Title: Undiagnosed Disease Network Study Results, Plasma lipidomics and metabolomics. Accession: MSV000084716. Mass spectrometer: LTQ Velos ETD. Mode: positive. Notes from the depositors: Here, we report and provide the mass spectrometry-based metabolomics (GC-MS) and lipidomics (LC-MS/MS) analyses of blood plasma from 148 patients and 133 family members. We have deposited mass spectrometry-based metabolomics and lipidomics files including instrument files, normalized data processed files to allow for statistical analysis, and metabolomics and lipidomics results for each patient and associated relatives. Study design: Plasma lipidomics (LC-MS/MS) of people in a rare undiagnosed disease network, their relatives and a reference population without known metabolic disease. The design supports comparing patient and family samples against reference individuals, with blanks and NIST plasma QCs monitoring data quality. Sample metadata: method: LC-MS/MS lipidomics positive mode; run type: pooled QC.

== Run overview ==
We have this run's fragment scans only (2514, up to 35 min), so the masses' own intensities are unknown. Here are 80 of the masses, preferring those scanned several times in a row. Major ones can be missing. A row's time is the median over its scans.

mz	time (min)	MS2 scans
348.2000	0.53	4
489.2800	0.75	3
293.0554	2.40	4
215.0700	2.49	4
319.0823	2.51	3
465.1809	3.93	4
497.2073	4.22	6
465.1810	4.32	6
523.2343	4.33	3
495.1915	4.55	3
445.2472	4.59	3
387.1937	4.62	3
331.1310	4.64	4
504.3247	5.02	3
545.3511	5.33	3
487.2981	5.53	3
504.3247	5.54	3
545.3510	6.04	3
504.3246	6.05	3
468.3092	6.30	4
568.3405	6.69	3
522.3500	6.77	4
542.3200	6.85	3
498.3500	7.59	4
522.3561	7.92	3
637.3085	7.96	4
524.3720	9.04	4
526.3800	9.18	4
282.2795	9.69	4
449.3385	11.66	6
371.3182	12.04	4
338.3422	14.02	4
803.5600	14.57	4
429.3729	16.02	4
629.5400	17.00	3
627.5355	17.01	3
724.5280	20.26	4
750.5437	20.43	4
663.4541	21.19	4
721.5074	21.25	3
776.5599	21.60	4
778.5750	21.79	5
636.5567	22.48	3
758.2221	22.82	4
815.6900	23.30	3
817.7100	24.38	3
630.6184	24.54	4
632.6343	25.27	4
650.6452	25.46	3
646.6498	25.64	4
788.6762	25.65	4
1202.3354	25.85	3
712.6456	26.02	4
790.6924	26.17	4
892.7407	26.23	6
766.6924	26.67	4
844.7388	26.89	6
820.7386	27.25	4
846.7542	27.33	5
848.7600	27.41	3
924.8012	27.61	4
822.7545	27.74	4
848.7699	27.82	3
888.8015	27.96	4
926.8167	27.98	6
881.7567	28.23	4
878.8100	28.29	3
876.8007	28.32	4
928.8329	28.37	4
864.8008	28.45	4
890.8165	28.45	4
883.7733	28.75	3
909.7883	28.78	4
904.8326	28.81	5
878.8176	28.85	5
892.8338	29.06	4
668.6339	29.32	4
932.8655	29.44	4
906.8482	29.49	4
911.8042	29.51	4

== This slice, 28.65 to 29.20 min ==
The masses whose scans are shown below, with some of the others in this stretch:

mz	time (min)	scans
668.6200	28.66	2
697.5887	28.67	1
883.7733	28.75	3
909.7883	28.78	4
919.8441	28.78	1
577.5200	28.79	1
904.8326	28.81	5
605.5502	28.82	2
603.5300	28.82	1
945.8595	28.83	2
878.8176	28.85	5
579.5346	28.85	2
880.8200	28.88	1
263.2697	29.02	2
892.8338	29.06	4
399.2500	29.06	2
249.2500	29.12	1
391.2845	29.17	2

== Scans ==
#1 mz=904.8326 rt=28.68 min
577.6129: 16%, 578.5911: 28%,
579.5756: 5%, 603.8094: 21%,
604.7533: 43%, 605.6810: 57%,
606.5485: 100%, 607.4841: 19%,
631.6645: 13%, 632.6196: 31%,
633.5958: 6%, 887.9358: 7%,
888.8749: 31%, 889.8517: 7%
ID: Ion formula probably C57H110NO6+.

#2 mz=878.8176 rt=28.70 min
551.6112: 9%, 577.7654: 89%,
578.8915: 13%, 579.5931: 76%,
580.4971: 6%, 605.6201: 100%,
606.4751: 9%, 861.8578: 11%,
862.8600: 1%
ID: Ion formula probably C55H108NO6+.

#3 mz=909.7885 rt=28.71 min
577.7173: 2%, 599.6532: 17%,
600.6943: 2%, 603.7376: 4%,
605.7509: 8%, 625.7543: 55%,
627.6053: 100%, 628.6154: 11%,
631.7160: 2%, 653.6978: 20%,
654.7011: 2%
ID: Likely formula C57H106O6 ([M+Na]+, ion C57H106NaO6+). Estimated probability 0.89. Class: Glycerolipids. A better scan would help confirm this.
Peak formulas, by exact mass:
- 653.6978: C47H89+
- 627.6053: C41H80NaO2+

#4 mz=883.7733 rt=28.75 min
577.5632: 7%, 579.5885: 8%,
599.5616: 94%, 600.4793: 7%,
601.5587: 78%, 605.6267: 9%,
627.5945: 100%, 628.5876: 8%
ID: Likely formula C55H104O6 ([M+Na]+, ion C55H104NaO6+). Estimated probability 0.91. Class: Glycerolipids. A better scan would help confirm this.
Peak formulas, by exact mass:
- 627.5945: C39H79O5+
- 605.6267: C41H81O2+
- 601.5587: C40H73O3+
- 599.5616: C37H75O5+
- 579.5885: C42H75+

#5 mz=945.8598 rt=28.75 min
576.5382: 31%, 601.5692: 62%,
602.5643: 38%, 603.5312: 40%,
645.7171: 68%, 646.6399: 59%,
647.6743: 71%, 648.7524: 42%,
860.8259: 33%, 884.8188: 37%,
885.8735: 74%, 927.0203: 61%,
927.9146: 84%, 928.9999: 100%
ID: Ion formula probably C59H113N2O6+. Another ion of the same compound would help confirm this.

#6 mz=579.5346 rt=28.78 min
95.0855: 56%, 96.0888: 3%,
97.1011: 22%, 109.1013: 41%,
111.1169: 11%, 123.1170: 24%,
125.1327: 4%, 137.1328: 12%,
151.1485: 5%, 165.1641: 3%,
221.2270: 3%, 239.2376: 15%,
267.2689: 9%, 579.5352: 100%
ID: Ion formula probably C37H71O4+.
Peak formulas, by exact mass:
- 579.5352: precursor
- 267.2689: C18H35O+
- 239.2376: C16H31O+
- 221.2270: C16H29+
- 165.1641: C12H21+
- 151.1485: C11H19+
- 137.1328: C10H17+
- 125.1327: C9H17+
- 123.1170: C9H15+
- 111.1169: C8H15+
- 109.1013: C8H13+
- 97.1011: C7H13+
- 95.0855: C7H11+

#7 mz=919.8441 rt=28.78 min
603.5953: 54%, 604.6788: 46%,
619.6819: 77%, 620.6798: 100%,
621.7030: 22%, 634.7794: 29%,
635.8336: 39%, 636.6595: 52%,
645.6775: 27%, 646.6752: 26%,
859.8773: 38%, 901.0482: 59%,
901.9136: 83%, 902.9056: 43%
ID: Composition C57H111N2O6+; not identified further. Another ion of the same compound would help confirm this.

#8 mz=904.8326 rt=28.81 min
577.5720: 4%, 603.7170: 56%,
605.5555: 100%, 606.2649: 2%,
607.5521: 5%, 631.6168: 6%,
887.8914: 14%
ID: Elutes with scan 3, and the two masses fit one molecule, C57H106O6, as [M+Na]+ there and [M+NH4]+ here. So this ion is probably C57H110NO6+.

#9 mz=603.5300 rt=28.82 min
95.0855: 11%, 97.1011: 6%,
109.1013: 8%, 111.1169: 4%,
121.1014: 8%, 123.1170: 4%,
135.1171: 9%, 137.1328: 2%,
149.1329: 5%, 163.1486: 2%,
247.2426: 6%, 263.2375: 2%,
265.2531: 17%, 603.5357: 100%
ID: Fragments with one fitting formula: 163.1486 C12H19+, 149.1329 C11H17+, 137.1328 C10H17+, 135.1171 C10H15+, 123.1170 C9H15+, 121.1014 C9H13+, 111.1169 C8H15+, 109.1013 C8H13+, 97.1011 C7H13+, 95.0855 C7H11+.

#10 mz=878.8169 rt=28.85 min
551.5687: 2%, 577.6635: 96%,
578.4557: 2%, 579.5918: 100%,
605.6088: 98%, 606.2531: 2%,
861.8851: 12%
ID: Ion formula probably C55H108NO6+. Estimated probability 0.82.
Peak formulas, by exact mass:
- 577.6635: C41H85+

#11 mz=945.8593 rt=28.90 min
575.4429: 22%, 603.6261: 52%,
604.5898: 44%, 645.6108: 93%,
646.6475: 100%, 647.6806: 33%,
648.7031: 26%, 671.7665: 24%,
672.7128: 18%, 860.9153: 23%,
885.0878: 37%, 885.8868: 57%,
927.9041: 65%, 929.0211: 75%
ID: Ion formula probably C59H113N2O6+. Another ion of the same compound would help confirm this.

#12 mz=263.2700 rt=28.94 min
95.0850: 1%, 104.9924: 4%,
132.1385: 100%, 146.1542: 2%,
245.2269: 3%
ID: Ion formula probably C14H35N2O2+. Estimated probability 0.74.
Peak formulas, by exact mass:
- 132.1385: C7H18NO+

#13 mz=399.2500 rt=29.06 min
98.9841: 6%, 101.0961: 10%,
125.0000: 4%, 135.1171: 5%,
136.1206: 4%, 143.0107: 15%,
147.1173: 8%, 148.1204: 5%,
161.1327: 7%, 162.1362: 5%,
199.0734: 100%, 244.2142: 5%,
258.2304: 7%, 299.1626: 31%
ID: Likely Tri(butoxyethyl)phosphate, CCCCOCCOP(=O)(OCCOCCCC)OCCOCCCC (C18H39O7P, [M+H]+). Estimated probability 0.87. Class: Organic phosphoric acids and derivatives.
Ranked candidates for C18H39O7P [M+H]+:
- Tri(butoxyethyl)phosphate, CCCCOCCOP(=O)(OCCOCCCC)OCCOCCCC, p=87%
- none of these, p=13%
Peak formulas, by exact mass:
- 299.1626: C12H28O6P+ (piece *OP(=O)(OCCOCCCC)OCCOCCCC)
- 199.0734: C6H16O5P+
- 161.1327: C12H17+
- 147.1173: C11H15+
- 143.0107: C2H8O5P+
- 135.1171: C10H15+
- 125.0000: C2H6O4P+
- 101.0961: C6H13O+ (piece *CCOCCCC)
- 98.9841: H4O4P+

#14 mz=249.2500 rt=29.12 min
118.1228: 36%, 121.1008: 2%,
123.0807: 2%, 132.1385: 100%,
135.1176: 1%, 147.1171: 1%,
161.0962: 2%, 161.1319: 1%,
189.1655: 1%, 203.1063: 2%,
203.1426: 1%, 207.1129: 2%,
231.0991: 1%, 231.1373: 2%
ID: Unassigned.

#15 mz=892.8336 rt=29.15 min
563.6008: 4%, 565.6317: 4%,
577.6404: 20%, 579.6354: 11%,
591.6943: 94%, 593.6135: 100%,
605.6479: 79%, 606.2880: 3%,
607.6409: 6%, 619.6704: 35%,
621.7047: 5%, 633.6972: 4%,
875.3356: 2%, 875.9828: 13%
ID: Ion formula probably C56H110NO6+. Estimated probability 0.50.
Peak formulas, by exact mass:
- 607.6409: C41H83O2+

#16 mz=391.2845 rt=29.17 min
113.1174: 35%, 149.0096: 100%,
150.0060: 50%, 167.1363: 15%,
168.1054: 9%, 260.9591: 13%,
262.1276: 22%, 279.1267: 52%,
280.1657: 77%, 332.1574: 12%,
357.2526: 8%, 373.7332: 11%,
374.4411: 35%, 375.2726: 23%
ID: Ion formula probably C24H39O4+. A better scan would help confirm this. Some main peaks are unassigned, so the spectrum may be mixed.

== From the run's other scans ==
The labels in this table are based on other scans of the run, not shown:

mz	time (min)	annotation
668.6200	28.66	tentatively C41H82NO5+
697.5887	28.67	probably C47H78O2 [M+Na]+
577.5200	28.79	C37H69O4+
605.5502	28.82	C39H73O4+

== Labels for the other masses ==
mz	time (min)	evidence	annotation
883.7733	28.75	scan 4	probably C55H104O6 [M+Na]+
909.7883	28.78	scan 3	probably C57H106O6 [M+Na]+
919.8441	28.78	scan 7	probably C57H111N2O6+
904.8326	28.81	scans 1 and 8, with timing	probably [M+NH4]+ of the molecule that gives 909.7883 (C57H106O6)
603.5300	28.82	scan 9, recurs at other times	no label (perhaps background, or a peak's tail)
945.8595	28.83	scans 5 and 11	tentatively C59H113N2O6+
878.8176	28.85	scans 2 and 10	tentatively C55H108NO6+
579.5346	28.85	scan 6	tentatively C37H71O4+
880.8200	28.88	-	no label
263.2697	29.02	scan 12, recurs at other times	tentatively C14H35N2O2+ (perhaps background, or a peak's tail)
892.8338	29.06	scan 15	tentatively C56H110NO6+
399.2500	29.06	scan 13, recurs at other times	likely Tri(butoxyethyl)phosphate, C18H39O7P [M+H]+, usually a lab contaminant (perhaps background, or a peak's tail)
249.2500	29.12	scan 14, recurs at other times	no label (perhaps background, or a peak's tail)
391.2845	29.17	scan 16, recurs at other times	tentatively C24H39O4+ (the spectrum may be mixed) (perhaps background, or a peak's tail)

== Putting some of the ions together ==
- At 28.78 min, 2 masses probably come from one molecule, C57H106O6: 909.7883 [M+Na]+ and 904.8326 [M+NH4]+.